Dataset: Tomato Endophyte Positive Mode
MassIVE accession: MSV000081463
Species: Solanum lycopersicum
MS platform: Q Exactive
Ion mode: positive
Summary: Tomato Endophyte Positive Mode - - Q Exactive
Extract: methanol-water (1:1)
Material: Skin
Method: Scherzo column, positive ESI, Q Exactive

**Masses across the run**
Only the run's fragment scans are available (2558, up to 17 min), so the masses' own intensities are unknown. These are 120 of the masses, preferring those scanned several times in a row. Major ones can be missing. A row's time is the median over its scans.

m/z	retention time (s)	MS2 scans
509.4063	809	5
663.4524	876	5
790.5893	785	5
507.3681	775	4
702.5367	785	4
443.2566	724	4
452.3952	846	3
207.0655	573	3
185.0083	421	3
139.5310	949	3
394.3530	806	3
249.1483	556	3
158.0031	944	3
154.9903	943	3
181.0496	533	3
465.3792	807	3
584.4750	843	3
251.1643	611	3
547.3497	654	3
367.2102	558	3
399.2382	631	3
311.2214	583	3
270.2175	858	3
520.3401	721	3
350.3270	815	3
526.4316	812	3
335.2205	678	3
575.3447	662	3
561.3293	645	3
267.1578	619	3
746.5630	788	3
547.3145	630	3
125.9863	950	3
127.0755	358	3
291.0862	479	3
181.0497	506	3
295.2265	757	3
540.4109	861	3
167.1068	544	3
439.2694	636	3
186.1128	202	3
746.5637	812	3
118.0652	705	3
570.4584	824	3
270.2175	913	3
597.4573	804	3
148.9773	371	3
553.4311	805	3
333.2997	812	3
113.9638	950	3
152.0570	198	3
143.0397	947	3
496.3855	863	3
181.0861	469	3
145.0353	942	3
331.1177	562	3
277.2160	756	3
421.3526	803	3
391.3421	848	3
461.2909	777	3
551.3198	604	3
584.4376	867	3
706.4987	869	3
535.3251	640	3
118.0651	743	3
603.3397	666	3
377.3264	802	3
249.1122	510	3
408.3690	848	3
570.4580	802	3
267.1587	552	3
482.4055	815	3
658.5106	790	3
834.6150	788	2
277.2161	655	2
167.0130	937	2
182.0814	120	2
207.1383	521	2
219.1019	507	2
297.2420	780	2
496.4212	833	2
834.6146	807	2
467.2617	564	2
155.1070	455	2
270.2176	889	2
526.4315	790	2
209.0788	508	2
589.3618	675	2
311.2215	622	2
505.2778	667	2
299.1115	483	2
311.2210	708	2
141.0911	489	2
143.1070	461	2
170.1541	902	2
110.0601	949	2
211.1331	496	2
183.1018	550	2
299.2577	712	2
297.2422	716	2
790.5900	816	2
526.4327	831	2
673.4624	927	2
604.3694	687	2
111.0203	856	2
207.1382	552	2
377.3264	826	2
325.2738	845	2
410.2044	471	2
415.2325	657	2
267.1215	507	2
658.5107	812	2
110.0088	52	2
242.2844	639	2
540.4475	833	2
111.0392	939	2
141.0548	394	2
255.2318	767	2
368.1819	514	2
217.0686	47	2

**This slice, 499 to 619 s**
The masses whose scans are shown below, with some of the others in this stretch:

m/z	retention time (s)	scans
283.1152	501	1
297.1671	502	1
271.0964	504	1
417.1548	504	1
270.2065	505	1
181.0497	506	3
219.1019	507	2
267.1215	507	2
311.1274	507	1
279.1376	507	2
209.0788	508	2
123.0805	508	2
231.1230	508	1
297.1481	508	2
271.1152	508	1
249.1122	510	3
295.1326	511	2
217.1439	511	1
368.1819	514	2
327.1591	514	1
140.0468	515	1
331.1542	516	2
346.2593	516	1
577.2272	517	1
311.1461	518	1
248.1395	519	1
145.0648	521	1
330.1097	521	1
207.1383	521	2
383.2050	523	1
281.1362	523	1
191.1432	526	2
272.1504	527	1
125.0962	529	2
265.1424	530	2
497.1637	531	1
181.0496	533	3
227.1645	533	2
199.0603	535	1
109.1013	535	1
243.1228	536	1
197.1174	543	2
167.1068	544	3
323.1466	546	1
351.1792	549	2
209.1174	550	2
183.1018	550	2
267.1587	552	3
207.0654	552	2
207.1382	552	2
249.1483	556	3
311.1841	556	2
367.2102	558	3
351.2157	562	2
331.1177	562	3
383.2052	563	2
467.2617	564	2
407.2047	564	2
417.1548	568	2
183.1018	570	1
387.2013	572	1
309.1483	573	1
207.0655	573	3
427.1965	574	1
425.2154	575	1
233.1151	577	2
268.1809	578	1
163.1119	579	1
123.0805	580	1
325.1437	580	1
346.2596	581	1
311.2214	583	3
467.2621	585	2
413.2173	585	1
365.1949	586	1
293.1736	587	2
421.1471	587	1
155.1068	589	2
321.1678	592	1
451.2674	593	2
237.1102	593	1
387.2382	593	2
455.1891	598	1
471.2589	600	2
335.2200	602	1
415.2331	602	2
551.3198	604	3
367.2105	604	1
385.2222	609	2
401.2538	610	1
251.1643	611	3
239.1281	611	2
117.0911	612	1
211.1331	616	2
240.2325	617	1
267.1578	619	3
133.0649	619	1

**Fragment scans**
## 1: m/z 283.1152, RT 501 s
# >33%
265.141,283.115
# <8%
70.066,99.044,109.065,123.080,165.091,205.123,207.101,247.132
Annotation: Tentative composition C12H20NaO6+. A better scan would help confirm this.

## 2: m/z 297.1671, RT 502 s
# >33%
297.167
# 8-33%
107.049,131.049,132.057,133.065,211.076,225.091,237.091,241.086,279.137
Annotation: Probably not a sample metabolite as such: calcium adduct ion, CaC14H29N2S+.

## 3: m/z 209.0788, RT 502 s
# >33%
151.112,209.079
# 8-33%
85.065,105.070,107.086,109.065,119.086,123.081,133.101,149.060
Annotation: Small ions: 123.081 C8H11O+, 109.065 C7H9O+, 107.086 C8H11+, 85.065 C5H9O+. No formula scored well. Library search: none.

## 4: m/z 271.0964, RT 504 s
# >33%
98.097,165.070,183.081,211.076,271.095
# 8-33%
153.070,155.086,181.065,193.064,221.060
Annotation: Neutral losses: C2H4O2 to 211.076. Small ions: 155.086 C12H11+, 98.097 C6H12N+. No formula scored well. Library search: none.

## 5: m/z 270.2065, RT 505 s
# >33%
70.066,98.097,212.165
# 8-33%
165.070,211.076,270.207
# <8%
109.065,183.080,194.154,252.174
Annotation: Likely formula C15H27NO3 ([M+H]+, ion C15H28NO3+).
Fragment ions:
270.207 = precursor
212.165 = C12H22NO2+
194.154 = C12H20NO+
109.065 = C7H9O+
98.097 = C6H12N+
70.066 = C4H8N+

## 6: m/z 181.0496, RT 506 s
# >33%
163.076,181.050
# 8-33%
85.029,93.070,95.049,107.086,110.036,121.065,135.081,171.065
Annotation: Composition C9H9O4+; not identified further. Possibly formed in the source.
Fragment ions:
181.050 = precursor
110.036 = C6H6O2+•
95.049 = C6H7O+
93.070 = C7H9+
85.029 = C4H5O2+

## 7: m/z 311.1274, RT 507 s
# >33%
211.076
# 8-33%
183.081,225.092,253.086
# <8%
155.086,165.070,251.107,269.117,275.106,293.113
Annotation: Likely formula C19H18O4 ([M+H]+, ion C19H19O4+).
Structure candidates for C19H18O4 [M+H]+, most likely first:
O=C1CCc2ccc(O)c(c2)-c2cc(ccc2O)CCC(=O)C1 (in silico) (0.11)
O=C1C=CC(O)Cc2ccc(O)c(c2)-c2cc(ccc2O)CC1 (0.06)
something else (0.83)
Fragment ions:
275.106 = C19H15O2+
269.117 = C17H17O3+
253.086 = C16H13O3+
251.107 = C17H15O2+
225.092 = C15H13O2+
211.076 = C14H11O2+
183.081 = C13H11O+
165.070 = C13H9+
155.086 = C12H11+

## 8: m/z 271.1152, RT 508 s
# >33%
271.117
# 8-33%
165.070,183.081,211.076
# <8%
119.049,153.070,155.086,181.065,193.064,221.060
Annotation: Probably not a sample metabolite as such: calcium adduct ion, CaC11H23N2OS+.

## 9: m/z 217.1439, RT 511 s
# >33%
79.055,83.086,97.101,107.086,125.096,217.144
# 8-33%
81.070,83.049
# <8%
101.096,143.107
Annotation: A weak lead: MG 8:0;O, C11H22O5, [M+H-H2O]+.
Fragment ions:
217.144 = precursor
143.107 = C8H15O2+
125.096 = C8H13O+
107.086 = C8H11+
97.101 = C7H13+
83.086 = C6H11+
83.049 = C5H7O+
81.070 = C6H9+
79.055 = C6H7+

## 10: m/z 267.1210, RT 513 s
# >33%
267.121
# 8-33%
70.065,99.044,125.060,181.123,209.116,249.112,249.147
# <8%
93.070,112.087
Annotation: Neutral losses: H2O to 249.112. Small ions: 112.087 C5H10N3+, 99.044 C5H7O2+, 93.070 C7H9+, 70.065 C4H8N+. Possible markers: 70.065 (proline immonium). No formula scored well. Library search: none.

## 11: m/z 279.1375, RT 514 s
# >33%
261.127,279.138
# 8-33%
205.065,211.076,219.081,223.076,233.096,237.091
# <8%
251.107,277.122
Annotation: Likely formula C19H18O2 ([M+H]+, ion C19H19O2+).
Fragment ions:
279.138 = precursor
261.127 = C19H17O+
251.107 = C17H15O2+
237.091 = C16H13O2+
233.096 = C17H13O+
223.076 = C15H11O2+
219.081 = C16H11O+
211.076 = C14H11O2+
205.065 = C15H9O+

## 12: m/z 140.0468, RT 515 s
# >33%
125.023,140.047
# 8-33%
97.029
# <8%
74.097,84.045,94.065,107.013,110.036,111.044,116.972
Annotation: Small ions: 125.023 C6H5O3+, 97.029 C5H5O2+. Formula candidates: C3H11NO3P+, score 0.14. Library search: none.

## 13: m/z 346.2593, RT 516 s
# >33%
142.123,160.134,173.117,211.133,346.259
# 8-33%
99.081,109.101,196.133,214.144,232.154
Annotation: Likely formula C18H35NO5 ([M+H]+, ion C18H36NO5+).
Fragment ions:
346.259 = precursor
232.154 = C11H22NO4+
214.144 = C11H20NO3+
173.117 = C9H17O3+
160.134 = C8H18NO2+
142.123 = C8H16NO+
109.101 = C8H13+
99.081 = C6H11O+

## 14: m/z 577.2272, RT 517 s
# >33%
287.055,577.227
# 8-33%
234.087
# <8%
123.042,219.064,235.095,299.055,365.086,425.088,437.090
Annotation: Tentative composition C27H38NaO12+. Another ion of the same compound would help confirm this.
Fragment ions:
577.227 = precursor
299.055 = C16H11O6+
287.055 = C15H11O6+
235.095 = C11H16NaO4+
234.087 = C11H15NaO4+•
219.064 = C10H12NaO4+
123.042 = C5H8NaO2+

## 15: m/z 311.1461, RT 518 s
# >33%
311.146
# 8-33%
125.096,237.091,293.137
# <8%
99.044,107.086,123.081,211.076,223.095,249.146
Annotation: Likely formula C14H24O6 ([M+Na]+, ion C14H24NaO6+).
Fragment ions:
311.146 = precursor
293.137 = C14H22NaO5+
249.146 = C13H22NaO3+
223.095 = C10H16NaO4+
125.096 = C8H13O+
123.081 = C8H11O+
107.086 = C8H11+
99.044 = C5H7O2+

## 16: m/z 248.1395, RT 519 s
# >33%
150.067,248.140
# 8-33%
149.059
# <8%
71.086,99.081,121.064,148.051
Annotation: Tentatively 3,N4-4-Oxo-(2E)-nonenal-cytosine, CCCCCC(=O)Cc1cnc2cc[nH]c(=O)n12 (C13H17N3O2, [M+H]+).
Structure candidates for C13H17N3O2 [M+H]+, most likely first:
3,N4-4-Oxo-(2E)-nonenal-cytosine, CCCCCC(=O)Cc1cnc2cc[nH]c(=O)n12 (0.51)
N-(2-oxo-1,3-dihydrobenzimidazol-5-yl)hexanamide, CCCCCC(=O)Nc1ccc2[nH]c(=O)[nH]c2c1 (0.05)
something else (0.44)
Fragment ions:
248.140 = precursor
150.067 = C7H8N3O+
149.059 = C7H7N3O+•
71.086 = C5H11+

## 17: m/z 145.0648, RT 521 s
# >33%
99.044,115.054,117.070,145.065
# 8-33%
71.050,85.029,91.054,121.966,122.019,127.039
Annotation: Composition C10H9O+; not identified further.

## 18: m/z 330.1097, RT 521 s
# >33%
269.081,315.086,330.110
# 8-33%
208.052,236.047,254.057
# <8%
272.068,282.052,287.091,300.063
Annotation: Formula candidates: C14H21NO6P+, score 0.58. If C14H21NO6P+: fragment formulas: 282.052 C12H13NO5P+, 272.068 C11H15NO5P+, 254.057 C11H13NO4P+, 236.047 C11H11NO3P+. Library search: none.

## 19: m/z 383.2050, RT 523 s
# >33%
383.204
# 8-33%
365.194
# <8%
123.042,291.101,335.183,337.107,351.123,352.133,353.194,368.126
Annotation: Neutral losses: H2O to 365.194, CH2O to 353.194. No formula scored well. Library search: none.

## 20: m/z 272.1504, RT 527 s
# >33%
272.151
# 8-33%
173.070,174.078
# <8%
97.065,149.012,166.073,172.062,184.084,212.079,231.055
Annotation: Likely 1,N6-4-Oxo-(2E)-nonenal-adenine, CCCCCC(=O)Cc1cnc2c3[nH]cnc3ncn12 (C14H17N5O, [M+H]+).
Structure candidates for C14H17N5O [M+H]+, most likely first:
1,N6-4-Oxo-(2E)-nonenal-adenine, CCCCCC(=O)Cc1cnc2c3[nH]cnc3ncn12 (0.76)
something else (0.24)
Fragment ions:
272.151 = precursor
174.078 = C8H8N5+ (piece *Cc1cnc2c3[nH]cnc3ncn12)
173.070 = C8H7N5+•
172.062 = C8H6N5+ (piece *Cc1cnc2c3[nH]cnc3ncn12)
166.073 = C6H8N5O+
97.065 = C6H9O+

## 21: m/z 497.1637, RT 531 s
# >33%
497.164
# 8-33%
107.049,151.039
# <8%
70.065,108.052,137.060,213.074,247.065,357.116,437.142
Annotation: Neutral losses: C2H4O2 to 437.142. Small ions: 107.049 C7H7O+, 70.065 C4H8N+. Possible markers: 70.065 (proline immonium). No formula scored well. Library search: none.

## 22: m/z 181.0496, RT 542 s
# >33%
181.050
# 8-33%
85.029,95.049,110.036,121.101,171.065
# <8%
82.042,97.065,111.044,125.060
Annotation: Composition C9H9O4+; not identified further.
Fragment ions:
181.050 = precursor
125.060 = C7H9O2+
111.044 = C6H7O2+
110.036 = C6H6O2+•
97.065 = C6H9O+
95.049 = C6H7O+
85.029 = C4H5O2+

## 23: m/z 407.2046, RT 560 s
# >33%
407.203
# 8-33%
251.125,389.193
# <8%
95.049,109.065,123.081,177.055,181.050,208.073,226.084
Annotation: Tentative composition C20H32NaO7+. The call may need more than this one scan.
Fragment ions:
407.203 = precursor
389.193 = C20H30NaO6+
251.125 = C12H20NaO4+
226.084 = C11H14O5+•
208.073 = C11H12O4+•
181.050 = C9H9O4+
177.055 = C10H9O3+
123.081 = C8H11O+
109.065 = C7H9O+
95.049 = C6H7O+

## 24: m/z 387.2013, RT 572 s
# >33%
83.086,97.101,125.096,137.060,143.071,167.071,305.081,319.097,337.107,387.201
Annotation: Small ions: 143.071 C7H11O3+, 125.096 C8H13O+, 97.101 C7H13+, 83.086 C6H11+. No formula scored well. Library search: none.

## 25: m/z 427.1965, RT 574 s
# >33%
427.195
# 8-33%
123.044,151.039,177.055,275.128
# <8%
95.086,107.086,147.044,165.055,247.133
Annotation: Neutral losses: C6H12O6 to 247.133. Formula candidates: C21H31O9+, score 0.88. If right, neutral C21H30O9, [M+H]+. If C21H31O9+: assigned product ions: 275.128 C16H19O4+, 247.133 C15H19O3+, 177.055 C10H9O3+, 165.055 C9H9O3+, 151.039 C8H7O3+, 147.044 C9H7O2+, 123.044 C7H7O2+, 107.086 C8H11+, 95.086 C7H11+. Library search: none.

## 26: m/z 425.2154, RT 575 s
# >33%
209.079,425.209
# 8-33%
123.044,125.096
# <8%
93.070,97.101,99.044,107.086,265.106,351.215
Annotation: Neutral losses: C2H2O3 to 351.215. Small ions: 125.096 C8H13O+, 107.086 C8H11+, 99.044 C5H7O2+, 97.101 C7H13+, 93.070 C7H9+. Formula candidates: C20H34NaO8+, score 0.17. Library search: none.

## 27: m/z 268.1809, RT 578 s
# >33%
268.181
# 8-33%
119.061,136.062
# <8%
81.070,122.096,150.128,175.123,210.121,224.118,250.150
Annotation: Likely formula C17H21N3 ([M+H]+, ion C17H22N3+).
Fragment ions:
268.181 = precursor
224.118 = C14H14N3+
175.123 = C11H15N2+
150.128 = C10H16N+
122.096 = C8H12N+
119.061 = C7H7N2+
81.070 = C6H9+

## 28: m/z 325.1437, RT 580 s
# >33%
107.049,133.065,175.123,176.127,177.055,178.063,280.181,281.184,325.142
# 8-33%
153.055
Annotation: Tentative composition C20H21O4+.
Fragment ions:
325.142 = precursor
178.063 = C10H10O3+•
177.055 = C10H9O3+
153.055 = C8H9O3+
133.065 = C9H9O+
107.049 = C7H7O+

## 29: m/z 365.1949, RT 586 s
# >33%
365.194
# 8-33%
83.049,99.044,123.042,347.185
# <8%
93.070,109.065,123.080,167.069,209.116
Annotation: Tentative composition C18H30NaO6+. A better scan would help confirm this.
Fragment ions:
365.194 = precursor
347.185 = C18H28NaO5+
209.116 = C10H18NaO3+
167.069 = C7H12NaO3+
123.080 = C8H11O+
123.042 = C5H8NaO2+
109.065 = C7H9O+
99.044 = C5H7O2+
93.070 = C7H9+
83.049 = C5H7O+

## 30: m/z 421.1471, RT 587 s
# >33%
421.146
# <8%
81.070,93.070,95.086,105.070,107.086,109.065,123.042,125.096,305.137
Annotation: Tentative composition C19H26NaO9+.
Structure candidates for C19H26O9 [M+Na]+, most likely first:
CC(=O)OCC12C(C=C(C)C(O)C1O)OC1C(O)C(OC(C)=O)C2(C)C12CO2 (0.15)
something else (0.85)
Fragment ions:
421.146 = precursor
305.137 = C15H22NaO5+
125.096 = C8H13O+
123.042 = C5H8NaO2+
109.065 = C7H9O+
107.086 = C8H11+
105.070 = C8H9+
95.086 = C7H11+
93.070 = C7H9+
81.070 = C6H9+

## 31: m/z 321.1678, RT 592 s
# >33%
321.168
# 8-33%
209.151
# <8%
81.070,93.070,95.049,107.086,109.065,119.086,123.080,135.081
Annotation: Likely formula C16H26O5 ([M+Na]+, ion C16H26NaO5+). A better scan would help confirm this.
Structure candidates for C16H26O5 [M+Na]+, most likely first:
CC1CCC2C(C)C(O)OC3OC4(C)CCC1C32COO4 (0.08)
Artemether, COC1OC2OC3(C)CCC4C(C)CCC(C1C)C24OO3 (0.05)
something else (0.87)
Fragment ions:
321.168 = precursor
209.151 = C11H22NaO2+
135.081 = C9H11O+
123.080 = C8H11O+
119.086 = C9H11+
109.065 = C7H9O+
107.086 = C8H11+
95.049 = C6H7O+
93.070 = C7H9+
81.070 = C6H9+

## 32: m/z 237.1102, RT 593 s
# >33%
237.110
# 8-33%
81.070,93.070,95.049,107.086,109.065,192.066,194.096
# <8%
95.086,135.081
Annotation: Tentative composition C11H18NaO4+. Possibly formed in the source.
Fragment ions:
237.110 = precursor
135.081 = C9H11O+
109.065 = C7H9O+
107.086 = C8H11+
95.086 = C7H11+
95.049 = C6H7O+
93.070 = C7H9+
81.070 = C6H9+

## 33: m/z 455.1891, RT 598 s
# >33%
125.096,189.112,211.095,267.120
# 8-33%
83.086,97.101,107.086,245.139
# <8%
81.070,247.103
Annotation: Tentative composition C20H32NaO10+. A better scan would help confirm this.
Fragment ions:
267.120 = C12H20NaO5+
245.139 = C12H21O5+
211.095 = C9H16NaO4+
189.112 = C9H17O4+
125.096 = C8H13O+
107.086 = C8H11+
97.101 = C7H13+
83.086 = C6H11+
81.070 = C6H9+

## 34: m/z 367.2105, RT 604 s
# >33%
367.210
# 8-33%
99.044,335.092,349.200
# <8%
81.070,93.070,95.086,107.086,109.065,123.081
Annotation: Tentative composition C18H32NaO6+.
Fragment ions:
367.210 = precursor
349.200 = C18H30NaO5+
123.081 = C8H11O+
109.065 = C7H9O+
107.086 = C8H11+
99.044 = C5H7O2+
95.086 = C7H11+
93.070 = C7H9+
81.070 = C6H9+

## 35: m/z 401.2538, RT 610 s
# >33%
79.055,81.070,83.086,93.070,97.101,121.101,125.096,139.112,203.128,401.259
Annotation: Formula candidates: C21H37O7+, score 0.83. If right, neutral C21H36O7, [M+H]+. If C21H37O7+: fragment formulas: 203.128 C10H19O4+, 139.112 C9H15O+, 125.096 C8H13O+, 121.101 C9H13+, 97.101 C7H13+, 93.070 C7H9+, 83.086 C6H11+, 81.070 C6H9+, 79.055 C6H7+. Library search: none.

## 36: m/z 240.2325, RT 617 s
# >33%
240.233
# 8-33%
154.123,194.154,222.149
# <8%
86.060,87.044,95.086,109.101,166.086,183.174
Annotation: Composition C15H30NO+; not identified further. A better scan would help confirm this.
Fragment ions:
240.233 = precursor
183.174 = C12H23O+
154.123 = C9H16NO+
109.101 = C8H13+
95.086 = C7H11+
86.060 = C4H8NO+

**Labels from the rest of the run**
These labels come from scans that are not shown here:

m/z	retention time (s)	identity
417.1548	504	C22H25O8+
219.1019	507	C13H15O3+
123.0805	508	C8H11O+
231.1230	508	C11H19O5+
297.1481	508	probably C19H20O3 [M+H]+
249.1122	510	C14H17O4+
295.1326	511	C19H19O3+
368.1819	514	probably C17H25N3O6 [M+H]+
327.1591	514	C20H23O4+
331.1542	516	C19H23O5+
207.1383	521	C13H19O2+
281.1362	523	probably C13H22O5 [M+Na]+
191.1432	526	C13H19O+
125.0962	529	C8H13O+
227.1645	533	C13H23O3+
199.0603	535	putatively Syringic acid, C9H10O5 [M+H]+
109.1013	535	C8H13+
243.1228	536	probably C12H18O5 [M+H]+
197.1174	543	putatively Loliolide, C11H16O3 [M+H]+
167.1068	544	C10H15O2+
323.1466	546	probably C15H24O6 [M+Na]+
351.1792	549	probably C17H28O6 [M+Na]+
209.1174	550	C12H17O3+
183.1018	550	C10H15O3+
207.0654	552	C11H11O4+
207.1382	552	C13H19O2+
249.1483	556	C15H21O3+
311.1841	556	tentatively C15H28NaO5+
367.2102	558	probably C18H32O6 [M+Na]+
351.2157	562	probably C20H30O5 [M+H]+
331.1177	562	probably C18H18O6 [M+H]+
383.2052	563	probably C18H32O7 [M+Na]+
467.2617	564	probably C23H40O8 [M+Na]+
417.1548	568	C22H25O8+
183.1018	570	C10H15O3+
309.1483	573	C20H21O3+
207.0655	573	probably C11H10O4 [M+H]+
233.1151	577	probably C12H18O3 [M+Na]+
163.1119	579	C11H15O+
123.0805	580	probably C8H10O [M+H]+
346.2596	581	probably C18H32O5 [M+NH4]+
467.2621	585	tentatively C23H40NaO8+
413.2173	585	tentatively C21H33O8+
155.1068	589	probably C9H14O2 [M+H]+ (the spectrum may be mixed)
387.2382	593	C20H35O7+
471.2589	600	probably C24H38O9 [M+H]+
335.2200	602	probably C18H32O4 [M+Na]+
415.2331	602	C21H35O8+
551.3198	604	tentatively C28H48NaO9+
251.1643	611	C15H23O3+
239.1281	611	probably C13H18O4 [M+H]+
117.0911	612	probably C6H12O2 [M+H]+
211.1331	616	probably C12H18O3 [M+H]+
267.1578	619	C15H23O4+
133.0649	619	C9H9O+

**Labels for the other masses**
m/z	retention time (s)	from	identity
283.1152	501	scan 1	tentatively C12H20NaO6+
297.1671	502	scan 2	probably a calcium adduct ion
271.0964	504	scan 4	unassigned
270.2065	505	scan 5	probably C15H27NO3 [M+H]+
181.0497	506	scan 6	C9H9O4+
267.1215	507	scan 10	unassigned
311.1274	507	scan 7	probably C19H18O4 [M+H]+
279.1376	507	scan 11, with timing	probably [M+H-H2O]+ of the molecule that gives 297.1481 (C19H20O3)
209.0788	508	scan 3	unassigned
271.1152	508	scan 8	probably a calcium adduct ion
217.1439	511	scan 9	tentatively MG 8:0;O, C11H22O5 [M+H-H2O]+
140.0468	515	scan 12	unassigned
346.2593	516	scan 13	probably C18H35NO5 [M+H]+
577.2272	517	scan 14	tentatively C27H38NaO12+
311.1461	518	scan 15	probably C14H24O6 [M+Na]+
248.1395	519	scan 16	tentatively 3,N4-4-Oxo-(2E)-nonenal-cytosine, C13H17N3O2 [M+H]+
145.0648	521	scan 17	probably C10H9O+
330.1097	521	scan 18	unassigned
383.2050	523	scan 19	unassigned
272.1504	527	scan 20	likely 1,N6-4-Oxo-(2E)-nonenal-adenine, C14H17N5O [M+H]+
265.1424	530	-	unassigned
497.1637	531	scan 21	unassigned
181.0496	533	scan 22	C9H9O4+
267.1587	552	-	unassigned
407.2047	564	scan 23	tentatively C20H32NaO7+
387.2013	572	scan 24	unassigned
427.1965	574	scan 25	unassigned
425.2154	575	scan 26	unassigned
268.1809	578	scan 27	probably C17H21N3 [M+H]+
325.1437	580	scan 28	tentatively C20H21O4+
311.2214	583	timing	probably [M+H-H2O]+ of the molecule that gives 346.2596 (C18H32O5)
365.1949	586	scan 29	tentatively C18H30NaO6+
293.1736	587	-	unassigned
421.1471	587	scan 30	tentatively C19H26NaO9+
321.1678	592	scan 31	probably C16H26O5 [M+Na]+
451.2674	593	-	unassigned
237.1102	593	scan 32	tentatively C11H18NaO4+
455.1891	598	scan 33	tentatively C20H32NaO10+
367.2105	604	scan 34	tentatively C18H32NaO6+
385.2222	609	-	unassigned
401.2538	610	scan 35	unassigned
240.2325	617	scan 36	probably C15H30NO+

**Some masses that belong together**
- At 508 s, 2 masses probably come from one molecule, C19H20O3: 297.1481 [M+H]+ and 279.1376 [M+H-H2O]+.
- At 581 s, 2 masses probably come from one molecule, C18H32O5: 346.2596 [M+NH4]+ and 311.2214 [M+H-H2O]+.